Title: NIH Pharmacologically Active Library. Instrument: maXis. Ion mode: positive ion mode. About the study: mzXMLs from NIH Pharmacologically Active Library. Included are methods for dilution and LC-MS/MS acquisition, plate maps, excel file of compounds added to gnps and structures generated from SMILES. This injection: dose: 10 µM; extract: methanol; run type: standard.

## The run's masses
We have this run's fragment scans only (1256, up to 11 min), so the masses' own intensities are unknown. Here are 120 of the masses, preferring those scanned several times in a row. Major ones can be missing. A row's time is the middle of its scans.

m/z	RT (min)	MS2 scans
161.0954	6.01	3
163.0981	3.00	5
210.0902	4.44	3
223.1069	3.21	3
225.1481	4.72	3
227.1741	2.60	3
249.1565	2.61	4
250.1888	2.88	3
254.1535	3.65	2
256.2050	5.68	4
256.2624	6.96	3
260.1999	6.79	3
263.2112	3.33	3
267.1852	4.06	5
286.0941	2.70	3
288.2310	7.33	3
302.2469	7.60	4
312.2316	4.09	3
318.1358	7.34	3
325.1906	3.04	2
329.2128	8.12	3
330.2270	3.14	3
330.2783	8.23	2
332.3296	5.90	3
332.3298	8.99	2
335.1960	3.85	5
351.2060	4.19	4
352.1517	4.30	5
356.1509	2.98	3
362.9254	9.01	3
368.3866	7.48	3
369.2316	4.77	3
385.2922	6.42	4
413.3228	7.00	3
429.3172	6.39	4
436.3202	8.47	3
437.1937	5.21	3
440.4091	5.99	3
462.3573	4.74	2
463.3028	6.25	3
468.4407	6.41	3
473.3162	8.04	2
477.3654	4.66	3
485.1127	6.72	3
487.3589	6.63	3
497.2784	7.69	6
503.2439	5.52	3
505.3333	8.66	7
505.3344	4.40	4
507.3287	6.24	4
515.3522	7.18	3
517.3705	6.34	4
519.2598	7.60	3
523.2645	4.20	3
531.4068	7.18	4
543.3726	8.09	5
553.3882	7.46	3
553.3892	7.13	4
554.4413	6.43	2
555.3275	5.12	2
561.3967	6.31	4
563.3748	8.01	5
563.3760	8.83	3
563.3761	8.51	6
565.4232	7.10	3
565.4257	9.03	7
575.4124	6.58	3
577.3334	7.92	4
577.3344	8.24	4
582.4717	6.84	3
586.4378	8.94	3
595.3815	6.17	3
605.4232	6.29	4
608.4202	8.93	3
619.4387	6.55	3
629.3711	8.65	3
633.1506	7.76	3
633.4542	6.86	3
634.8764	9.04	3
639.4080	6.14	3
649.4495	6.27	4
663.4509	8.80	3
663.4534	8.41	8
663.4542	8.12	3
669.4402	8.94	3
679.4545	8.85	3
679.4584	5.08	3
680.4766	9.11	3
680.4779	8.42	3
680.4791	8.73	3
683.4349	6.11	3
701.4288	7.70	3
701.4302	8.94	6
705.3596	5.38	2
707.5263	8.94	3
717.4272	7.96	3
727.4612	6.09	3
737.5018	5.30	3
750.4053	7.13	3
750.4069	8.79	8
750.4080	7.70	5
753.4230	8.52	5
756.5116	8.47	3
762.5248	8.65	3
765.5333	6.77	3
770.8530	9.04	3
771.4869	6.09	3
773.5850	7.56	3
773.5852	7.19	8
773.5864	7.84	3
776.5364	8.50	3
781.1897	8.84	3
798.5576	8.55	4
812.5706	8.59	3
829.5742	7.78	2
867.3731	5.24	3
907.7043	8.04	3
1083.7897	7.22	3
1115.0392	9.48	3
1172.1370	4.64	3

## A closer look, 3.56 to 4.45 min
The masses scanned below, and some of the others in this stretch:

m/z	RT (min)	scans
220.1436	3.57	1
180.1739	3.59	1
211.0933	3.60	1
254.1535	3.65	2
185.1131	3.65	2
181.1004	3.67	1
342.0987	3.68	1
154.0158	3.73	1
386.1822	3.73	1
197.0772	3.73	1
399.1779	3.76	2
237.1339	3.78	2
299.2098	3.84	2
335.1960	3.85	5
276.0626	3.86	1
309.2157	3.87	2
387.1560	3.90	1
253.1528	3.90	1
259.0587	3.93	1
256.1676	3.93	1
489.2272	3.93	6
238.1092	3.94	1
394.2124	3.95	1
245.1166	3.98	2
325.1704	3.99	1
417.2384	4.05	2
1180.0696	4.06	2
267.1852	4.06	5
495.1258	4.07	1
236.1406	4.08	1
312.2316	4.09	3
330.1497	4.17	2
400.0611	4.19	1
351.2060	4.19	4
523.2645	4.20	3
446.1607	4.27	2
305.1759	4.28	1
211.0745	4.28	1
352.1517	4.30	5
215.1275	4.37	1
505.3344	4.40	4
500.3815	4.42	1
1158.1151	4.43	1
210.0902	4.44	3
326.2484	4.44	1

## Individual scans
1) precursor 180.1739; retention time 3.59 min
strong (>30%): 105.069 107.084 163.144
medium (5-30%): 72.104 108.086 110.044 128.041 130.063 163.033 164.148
The ion is C12H22N+. Much of the strong signal is not assigned to this ion.

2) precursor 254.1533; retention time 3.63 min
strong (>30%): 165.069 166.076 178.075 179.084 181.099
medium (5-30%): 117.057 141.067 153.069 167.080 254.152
nefopam, CN1CCOC(c2ccccc2)c2ccccc2C1; C17H19NO, [M+H]+. No standard was run.
Peak assignments: 153.069 = C12H9+ | 165.069 = C13H9+ (loss of C4H11NO) | 179.084 = C14H11+ (loss of C3H9NO) | 181.099 = C14H13+ (loss of C3H7NO) | 254.152 = C17H20NO+ precursor
Ranked candidates for C17H19NO [M+H]+: 0.99 nefopam, CN1CCOC(c2ccccc2)c2ccccc2C1 | 0.01 not listed

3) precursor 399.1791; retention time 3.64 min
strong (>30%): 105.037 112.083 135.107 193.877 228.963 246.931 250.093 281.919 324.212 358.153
Ion formula probably C19H23N6O4+.

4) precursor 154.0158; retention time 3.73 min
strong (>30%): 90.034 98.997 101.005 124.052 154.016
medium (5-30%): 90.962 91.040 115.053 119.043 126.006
Likely formula C6H4ClN3 ([M+H]+, ion C6H5ClN3+). Much of the strong signal is not assigned to this ion.

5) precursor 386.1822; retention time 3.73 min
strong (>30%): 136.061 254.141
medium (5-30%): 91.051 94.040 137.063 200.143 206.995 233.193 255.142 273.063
Tentatively R-PIA, CC(Cc1ccccc1)Nc1ncnc2c1ncn2C1OC(CO)C(O)C1O (C19H23N5O4, [M+H]+). Likely class: Purine nucleosides.
Peak assignments: 91.051 = C2H7N2O2+ | 94.040 = C4H4N3+ | 200.143 = C14H18N+ | 254.141 = C14H16N5+ | 273.063 = C12H9N4O4+
Ranked candidates for C19H23N5O4 [M+H]+: 0.57 R-PIA, CC(Cc1ccccc1)Nc1ncnc2c1ncn2C1OC(CO)C(O)C1O | 0.07 CC(Cc1ccccc1)Nc1ncnc2c1ncn2C1OCC(O)(CO)C1O | 0.04 CC(Cc1ccccc1)Nc1nncc2c1ncn2C1OC(CO)C(O)C1O | 0.04 CC(Cc1ccccc1)Nc1ncnc2c1ncn2C1OCC(O)C(O)C1O | 0.03 CCC(Nc1ncnc2c1ncn2C1OC(CO)C(O)C1O)c1ccccc1 | 0.25 not listed

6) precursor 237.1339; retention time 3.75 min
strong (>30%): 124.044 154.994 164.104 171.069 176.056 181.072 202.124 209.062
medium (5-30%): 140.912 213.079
Ion formula probably C11H17N4O2+. A better scan would help confirm this. Much of the strong signal is not assigned to this ion.

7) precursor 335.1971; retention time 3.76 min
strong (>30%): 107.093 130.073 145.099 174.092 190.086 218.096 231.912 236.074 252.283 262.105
Likely Nitrocaramiphen, CCN(CC)CCOC(=O)C1(c2ccc([N+](=O)[O-])cc2)CCCC1 (C18H26N2O4, [M+H]+). Much of the strong signal is not assigned to this ion.

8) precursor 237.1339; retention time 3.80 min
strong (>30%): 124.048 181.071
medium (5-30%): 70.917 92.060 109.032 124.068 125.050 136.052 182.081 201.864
Tentatively Isbufylline, CC(C)Cn1cnc2c1c(=O)n(C)c(=O)n2C or a related isomer (C11H16N4O2, [M+H]+). Likely class: Imidazopyrimidines.
Peak assignments: 181.071 = C7H9N4O2+ (loss of C4H8)
Ranked candidates for C11H16N4O2 [M+H]+: 0.41 Isbufylline, CC(C)Cn1cnc2c1c(=O)n(C)c(=O)n2C | 0.13 7-Butyltheophylline, CCCCn1cnc2c1c(=O)n(C)c(=O)n2C | 0.46 not listed

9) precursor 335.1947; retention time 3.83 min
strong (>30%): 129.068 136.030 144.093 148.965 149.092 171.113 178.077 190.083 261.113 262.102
Ion formula probably C18H27N2O4+. A better scan would help confirm this.

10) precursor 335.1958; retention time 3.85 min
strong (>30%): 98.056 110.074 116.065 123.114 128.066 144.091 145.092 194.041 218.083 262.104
Ion formula probably C18H27N2O4+. Much of the strong signal is not assigned to this ion.

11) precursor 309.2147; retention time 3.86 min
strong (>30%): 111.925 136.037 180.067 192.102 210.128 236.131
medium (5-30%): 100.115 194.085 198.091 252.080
[M+H]+ of C17H28N2O3; probably Oxybuprocaine, CCCCOc1cc(C(=O)OCCN(CC)CC)ccc1N or a near isomer. Much of the strong signal is not assigned to this ion.

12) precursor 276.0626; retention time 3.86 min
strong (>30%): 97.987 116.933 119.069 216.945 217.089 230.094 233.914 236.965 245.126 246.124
Ion formula probably C15H11NNaO3+. This ion alone may not settle the call. Much of the strong signal is not assigned to this ion.

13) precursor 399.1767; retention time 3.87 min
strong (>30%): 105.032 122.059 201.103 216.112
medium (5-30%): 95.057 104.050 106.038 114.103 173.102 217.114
Likely BAPNA, N=C(N)NCCCC(NC(=O)c1ccccc1)C(=O)Nc1ccc([N+](=O)[O-])cc1 (C19H22N6O4, [M+H]+).
Peak assignments: 104.050 = C7H6N+ | 105.032 = C7H5O+ benzoyl | 114.103 = C5H12N3+ | 173.102 = C6H13N4O2+ | 201.103 = C12H13N2O+ | 216.112 = C12H14N3O+
Ranked candidates for C19H22N6O4 [M+H]+: 0.83 BAPNA, N=C(N)NCCCC(NC(=O)c1ccccc1)C(=O)Nc1ccc([N+](=O)[O-])cc1 | 0.04 NC(N)=NCCCC(NC(=O)c1ccccc1)NC(=O)c1ccc([N+](=O)[O-])cc1 | 0.13 not listed

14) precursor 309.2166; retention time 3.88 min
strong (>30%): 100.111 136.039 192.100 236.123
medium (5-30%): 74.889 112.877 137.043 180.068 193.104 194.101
Tentatively Oxybuprocaine, CCCCOc1cc(C(=O)OCCN(CC)CC)ccc1N (C17H28N2O3, [M+H]+). Likely class: Benzene and substituted derivatives.
Peak assignments: 100.111 = C6H14N+ | 136.039 = C7H6NO2+ | 192.100 = C11H14NO2+
Ranked candidates for C17H28N2O3 [M+H]+: 0.58 Oxybuprocaine, CCCCOc1cc(C(=O)OCCN(CC)CC)ccc1N | 0.08 2-(diethylamino)ethyl 3-amino-4-butoxybenzoate, CCCCOc1ccc(C(=O)OCCN(CC)CC)cc1N | 0.07 Metabutoxycaine, CCCCOc1c(N)cccc1C(=O)OCCN(CC)CC | 0.27 not listed

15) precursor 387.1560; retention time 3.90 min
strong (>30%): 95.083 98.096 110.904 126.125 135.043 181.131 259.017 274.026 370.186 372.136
Ion formula probably C21H27N2OS2+. Much of the strong signal is not assigned to this ion.

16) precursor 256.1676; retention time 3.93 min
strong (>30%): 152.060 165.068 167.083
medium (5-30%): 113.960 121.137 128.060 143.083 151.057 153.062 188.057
Ion formula probably C17H22NO+. Much of the strong signal is not assigned to this ion.

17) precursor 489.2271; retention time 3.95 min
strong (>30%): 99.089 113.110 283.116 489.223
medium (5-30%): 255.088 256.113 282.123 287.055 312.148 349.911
Ion formula probably C23H33N6O4S+.
Peak assignments: 287.055 = C8H11N6O4S+ | 489.223 = C23H33N6O4S+ precursor

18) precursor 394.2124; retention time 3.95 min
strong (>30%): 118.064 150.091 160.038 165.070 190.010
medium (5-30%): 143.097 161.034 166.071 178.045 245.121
COc1ccccc1N1CCN(CCCCN2C(=O)c3ccccc3C2=O)CC1; C23H27N3O3, [M+H]+. No standard was run.

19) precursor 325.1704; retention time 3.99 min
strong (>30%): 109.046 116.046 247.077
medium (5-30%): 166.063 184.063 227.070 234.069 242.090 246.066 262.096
Tentatively Citalopram, CN(C)CCCC1(c2ccc(F)cc2)OCc2cc(C#N)ccc21 (C20H21FN2O, [M+H]+). Likely class: Benzene and substituted derivatives.
Peak assignments: 109.046 = C7H6F+ | 166.063 = C12H8N+
Ranked candidates for C20H21FN2O [M+H]+: 0.61 Citalopram, CN(C)CCCC1(c2ccc(F)cc2)OCc2cc(C#N)ccc21 | 0.39 not listed

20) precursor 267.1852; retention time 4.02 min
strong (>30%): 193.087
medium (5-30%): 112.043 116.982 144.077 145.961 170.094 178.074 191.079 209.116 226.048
Tentatively desipramine, CNCCCN1c2ccccc2CCc2ccccc21 (C18H22N2, [M+H]+). Much of the strong signal is not assigned to this ion.

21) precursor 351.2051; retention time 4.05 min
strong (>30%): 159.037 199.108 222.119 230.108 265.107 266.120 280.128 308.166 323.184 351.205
Ion formula probably C22H27N2O2+.

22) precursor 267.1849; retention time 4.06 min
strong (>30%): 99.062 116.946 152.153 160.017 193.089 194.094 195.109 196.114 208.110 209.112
Tentatively desipramine, CNCCCN1c2ccccc2CCc2ccccc21 (C18H22N2, [M+H]+). Much of the strong signal is not assigned to this ion.

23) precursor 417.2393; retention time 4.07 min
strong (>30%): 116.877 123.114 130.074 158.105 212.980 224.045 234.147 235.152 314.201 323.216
Tentatively ramipril, CCOC(=O)C(CCc1ccccc1)NC(C)C(=O)N1C(C(=O)O)CC2CCCC21 or a related isomer (C23H32N2O5, [M+H]+).

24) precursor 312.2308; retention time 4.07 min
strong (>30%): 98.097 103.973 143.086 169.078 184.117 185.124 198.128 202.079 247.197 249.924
Tentatively biperiden, OC(CCN1CCCCC1)(c1ccccc1)C1CC2C=CC1C2 (C21H29NO, [M+H]+). Much of the strong signal is not assigned to this ion.

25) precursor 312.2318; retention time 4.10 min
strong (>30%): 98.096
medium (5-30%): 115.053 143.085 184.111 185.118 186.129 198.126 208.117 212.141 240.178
Tentatively biperiden, OC(CCN1CCCCC1)(c1ccccc1)C1CC2C=CC1C2 (C21H29NO, [M+H]+).
Peak assignments: 98.096 = C6H12N+ | 115.053 = C9H7+ | 143.085 = C11H11+ | 184.111 = C13H14N+ | 186.129 = C13H16N+ | 198.126 = C14H16N+ | 212.141 = C15H18N+
Ranked candidates for C21H29NO [M+H]+: 0.61 biperiden, OC(CCN1CCCCC1)(c1ccccc1)C1CC2C=CC1C2 | 0.07 CC1(C(O)(C#CCN2CCCCC2)c2ccccc2)CCCC1 | 0.32 not listed

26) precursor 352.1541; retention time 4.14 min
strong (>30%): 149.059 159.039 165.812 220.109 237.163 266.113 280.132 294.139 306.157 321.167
Ion formula probably C19H21F3NO2+.
Peak assignments: 149.059 = C9H9O2+ | 220.109 = C16H14N+ | 237.163 = C18H21+ | 266.113 = C15H15F3N+ (loss of C4H6O2) | 280.132 = C16H17F3N+ (loss of C3H4O2)

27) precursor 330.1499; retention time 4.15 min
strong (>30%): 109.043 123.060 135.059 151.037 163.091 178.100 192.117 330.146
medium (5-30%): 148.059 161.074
Paroxetine, Fc1ccc(C2CCNCC2COc2ccc3c(c2)OCO3)cc1; C19H20FNO3, [M+H]+. No standard was run. Likely class: Piperidines.
Peak assignments: 109.043 = C7H6F+ fluorobenzyl | 123.060 = C8H8F+ | 135.059 = C9H8F+ | 151.037 = C8H7O3+ | 161.074 = C11H10F+ | 163.091 = C11H12F+ | 178.100 = C11H13FN+ | 192.117 = C12H15FN+ | 330.146 = C19H21FNO3+ precursor
Ranked candidates for C19H20FNO3 [M+H]+: 0.93 Paroxetine, Fc1ccc(C2CCNCC2COc2ccc3c(c2)OCO3)cc1 | 0.07 not listed

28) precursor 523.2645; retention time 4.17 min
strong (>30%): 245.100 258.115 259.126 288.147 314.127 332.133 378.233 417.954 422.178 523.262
Likely COc1cc2nc(N3CCN(C(=O)OCc4ccccc4)C(C(=O)NC(C)(C)C)C3)nc(N)c2cc1OC (C27H34N6O5, [M+H]+).
Peak assignments: 259.126 = C11H19N2O5+ | 332.133 = C15H18N5O4+ | 422.178 = C22H24N5O4+ | 523.262 = C27H35N6O5+ precursor
Ranked candidates for C27H34N6O5 [M+H]+: 0.86 COc1cc2nc(N3CCN(C(=O)OCc4ccccc4)C(C(=O)NC(C)(C)C)C3)nc(N)c2cc1OC | 0.14 not listed

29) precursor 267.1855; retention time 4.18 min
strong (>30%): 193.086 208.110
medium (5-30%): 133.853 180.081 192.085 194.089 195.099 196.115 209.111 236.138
Tentatively desipramine, CNCCCN1c2ccccc2CCc2ccccc21 (C18H22N2, [M+H]+). Likely class: Benzazepines.
Peak assignments: 180.081 = C13H10N+ (loss of C5H13N) | 208.110 = C15H14N+ (loss of C3H9N)
Ranked candidates for C18H22N2 [M+H]+: 0.57 desipramine, CNCCCN1c2ccccc2CCc2ccccc21 | 0.10 Mezepine, CNCCCN1Cc2ccccc2Cc2ccccc21 | 0.33 not listed

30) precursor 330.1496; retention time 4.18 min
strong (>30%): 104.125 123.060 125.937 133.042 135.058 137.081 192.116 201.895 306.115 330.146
Tentatively Paroxetine, Fc1ccc(C2CCNCC2COc2ccc3c(c2)OCO3)cc1 (C19H20FNO3, [M+H]+). Much of the strong signal is not assigned to this ion.

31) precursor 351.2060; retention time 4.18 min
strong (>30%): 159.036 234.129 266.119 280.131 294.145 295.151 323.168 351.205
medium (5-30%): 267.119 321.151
Tentatively vinpocetine, CCOC(=O)C1=CC2(CC)CCCN3CCc4c(n1c1ccccc41)C32 (C22H26N2O2, [M+H]+).

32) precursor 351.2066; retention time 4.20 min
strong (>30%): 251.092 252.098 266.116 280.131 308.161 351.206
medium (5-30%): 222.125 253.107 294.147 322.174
[M+H]+ of C22H26N2O2; probably vinpocetine, CCOC(=O)C1=CC2(CC)CCCN3CCc4c(n1c1ccccc41)C32 or a near isomer.
Peak assignments: 222.125 = C16H16N+ | 252.098 = C16H14NO2+ (loss of C6H13N) | 266.116 = C17H16NO2+ (loss of C5H11N) | 280.131 = C18H18NO2+ (loss of C4H9N) | 294.147 = C19H20NO2+ (loss of C3H7N) | 308.161 = C20H22NO2+ (loss of C2H5N) | 351.206 = C22H27N2O2+ precursor
Ranked candidates for C22H26N2O2 [M+H]+: 0.31 vinpocetine, CCOC(=O)C1=CC2(CC)CCCN3CCc4c(n1c1ccccc41)C32 | 0.04 CCOC(=O)C1=CC2C(CC)CCN3CCc4c(n1c1ccccc41)C23 | 0.65 not listed

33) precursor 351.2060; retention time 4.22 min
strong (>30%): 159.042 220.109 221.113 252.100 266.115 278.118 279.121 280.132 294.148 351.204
[M+H]+ of C22H26N2O2; probably vinpocetine, CCOC(=O)C1=CC2(CC)CCCN3CCc4c(n1c1ccccc41)C32 or a near isomer.
Peak assignments: 159.042 = C10H7O2+ | 252.100 = C16H14NO2+ (loss of C6H13N) | 266.115 = C17H16NO2+ (loss of C5H11N) | 278.118 = C18H16NO2+ (loss of C4H11N) | 280.132 = C18H18NO2+ (loss of C4H9N) | 294.148 = C19H20NO2+ (loss of C3H7N) | 351.204 = C22H27N2O2+ precursor
Ranked candidates for C22H26N2O2 [M+H]+: 0.30 vinpocetine, CCOC(=O)C1=CC2(CC)CCCN3CCc4c(n1c1ccccc41)C32 | 0.04 CCOC(=O)C1=CC2C(CC)CCN3CCc4c(n1c1ccccc41)C23 | 0.66 not listed

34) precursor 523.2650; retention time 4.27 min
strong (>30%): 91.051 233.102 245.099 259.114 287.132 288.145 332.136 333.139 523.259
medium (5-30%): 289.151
Likely COc1cc2nc(N3CCN(C(=O)OCc4ccccc4)C(C(=O)NC(C)(C)C)C3)nc(N)c2cc1OC (C27H34N6O5, [M+H]+). Likely class: Diazinanes.
Peak assignments: 91.051 = C2H7N2O2+ | 233.102 = C11H13N4O2+ | 245.099 = C7H13N6O4+ | 287.132 = C11H19N4O5+ | 288.145 = C14H18N5O2+ | 523.259 = C27H35N6O5+ precursor
Ranked candidates for C27H34N6O5 [M+H]+: 0.83 COc1cc2nc(N3CCN(C(=O)OCc4ccccc4)C(C(=O)NC(C)(C)C)C3)nc(N)c2cc1OC | 0.17 not listed

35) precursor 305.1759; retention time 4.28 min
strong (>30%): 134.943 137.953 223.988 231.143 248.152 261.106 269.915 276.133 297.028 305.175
Ion formula probably C19H21N4+. Much of the strong signal is not assigned to this ion.

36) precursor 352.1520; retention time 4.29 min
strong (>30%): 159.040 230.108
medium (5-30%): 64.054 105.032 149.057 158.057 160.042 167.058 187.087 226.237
Tentatively benfluorex, CC(Cc1cccc(C(F)(F)F)c1)NCCOC(=O)c1ccccc1 (C19H20F3NO2, [M+H]+). Likely class: Benzene and substituted derivatives.
Peak assignments: 64.054 = C2H7FN+ | 105.032 = C7H5O+ | 149.057 = C7H8F3+ | 159.040 = C8H6F3+
Ranked candidates for C19H20F3NO2 [M+H]+: 0.61 benfluorex, CC(Cc1cccc(C(F)(F)F)c1)NCCOC(=O)c1ccccc1 | 0.39 not listed

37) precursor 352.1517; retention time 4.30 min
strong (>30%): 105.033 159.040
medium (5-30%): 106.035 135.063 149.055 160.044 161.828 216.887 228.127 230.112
Tentatively benfluorex, CC(Cc1cccc(C(F)(F)F)c1)NCCOC(=O)c1ccccc1 (C19H20F3NO2, [M+H]+). Likely class: Benzene and substituted derivatives.
Peak assignments: 135.063 = C6H9F2O+ | 159.040 = C8H6F3+ | 230.112 = C12H15F3N+
Ranked candidates for C19H20F3NO2 [M+H]+: 0.61 benfluorex, CC(Cc1cccc(C(F)(F)F)c1)NCCOC(=O)c1ccccc1 | 0.09 CC(Cc1ccc(C(F)(F)F)cc1)NCCOC(=O)c1ccccc1 | 0.30 not listed

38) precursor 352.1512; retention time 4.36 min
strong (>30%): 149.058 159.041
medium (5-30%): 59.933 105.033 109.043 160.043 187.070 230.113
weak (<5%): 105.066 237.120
benfluorex, CC(Cc1cccc(C(F)(F)F)c1)NCCOC(=O)c1ccccc1 or a close isomer (C19H20F3NO2, [M+H]+). Likely class: Benzene and substituted derivatives.
Peak assignments: 109.043 = C7H6F+ | 159.041 = C8H6F3+ | 230.113 = C12H15F3N+

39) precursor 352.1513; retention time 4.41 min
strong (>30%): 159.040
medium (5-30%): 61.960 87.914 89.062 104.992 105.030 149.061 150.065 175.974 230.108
Tentatively benfluorex, CC(Cc1cccc(C(F)(F)F)c1)NCCOC(=O)c1ccccc1 (C19H20F3NO2, [M+H]+). Likely class: Benzene and substituted derivatives.
Peak assignments: 149.061 = C9H9O2+ | 159.040 = C8H6F3+
Ranked candidates for C19H20F3NO2 [M+H]+: 0.61 benfluorex, CC(Cc1cccc(C(F)(F)F)c1)NCCOC(=O)c1ccccc1 | 0.07 CC(Cc1ccc(C(F)(F)F)cc1)NCCOC(=O)c1ccccc1 | 0.32 not listed

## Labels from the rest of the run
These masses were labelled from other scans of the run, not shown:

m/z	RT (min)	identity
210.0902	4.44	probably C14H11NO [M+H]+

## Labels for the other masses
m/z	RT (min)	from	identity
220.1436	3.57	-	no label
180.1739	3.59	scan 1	probably C12H22N+ (the spectrum may be mixed)
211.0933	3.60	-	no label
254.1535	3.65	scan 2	nefopam, C17H19NO [M+H]+
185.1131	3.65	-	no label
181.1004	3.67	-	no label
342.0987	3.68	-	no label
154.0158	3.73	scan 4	probably C6H4ClN3 [M+H]+ (the spectrum may be mixed)
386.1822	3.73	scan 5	tentatively R-PIA, C19H23N5O4 [M+H]+
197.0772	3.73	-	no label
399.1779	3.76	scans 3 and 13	likely BAPNA, C19H22N6O4 [M+H]+
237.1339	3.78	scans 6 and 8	tentatively Isbufylline or an isomer, C11H16N4O2 [M+H]+
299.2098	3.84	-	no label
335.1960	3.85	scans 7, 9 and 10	likely Nitrocaramiphen, C18H26N2O4 [M+H]+ (the spectrum may be mixed)
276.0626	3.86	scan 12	tentatively C15H11NNaO3+ (the spectrum may be mixed)
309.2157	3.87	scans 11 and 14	likely Oxybuprocaine or an isomer, C17H28N2O3 [M+H]+ (the spectrum may be mixed)
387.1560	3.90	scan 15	tentatively C21H27N2OS2+ (the spectrum may be mixed)
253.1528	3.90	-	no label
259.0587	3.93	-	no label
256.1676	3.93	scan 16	tentatively C17H22NO+ (the spectrum may be mixed)
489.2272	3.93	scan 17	tentatively C23H33N6O4S+
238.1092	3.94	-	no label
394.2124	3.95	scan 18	likely COc1ccccc1N1CCN(CCCCN2C(=O)c3ccccc3C2=O)CC1, C23H27N3O3 [M+H]+
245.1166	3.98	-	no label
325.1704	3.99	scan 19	tentatively Citalopram, C20H21FN2O [M+H]+
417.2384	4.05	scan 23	tentatively ramipril or an isomer, C23H32N2O5 [M+H]+
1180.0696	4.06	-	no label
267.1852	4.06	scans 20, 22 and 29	tentatively desipramine, C18H22N2 [M+H]+ (the spectrum may be mixed)
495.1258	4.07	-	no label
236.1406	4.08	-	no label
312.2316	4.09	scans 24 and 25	tentatively biperiden, C21H29NO [M+H]+ (the spectrum may be mixed)
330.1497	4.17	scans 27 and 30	Paroxetine, C19H20FNO3 [M+H]+
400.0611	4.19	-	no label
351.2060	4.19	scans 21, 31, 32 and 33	likely vinpocetine or an isomer, C22H26N2O2 [M+H]+
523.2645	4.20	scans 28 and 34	likely COc1cc2nc(N3CCN(C(=O)OCc4ccccc4)C(C(=O)NC(C)(C)C)C3)nc(N)c2cc1OC, C27H34N6O5 [M+H]+
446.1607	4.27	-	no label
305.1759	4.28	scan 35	tentatively C19H21N4+ (the spectrum may be mixed)
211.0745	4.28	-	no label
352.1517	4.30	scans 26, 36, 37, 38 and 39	benfluorex or an isomer, C19H20F3NO2 [M+H]+
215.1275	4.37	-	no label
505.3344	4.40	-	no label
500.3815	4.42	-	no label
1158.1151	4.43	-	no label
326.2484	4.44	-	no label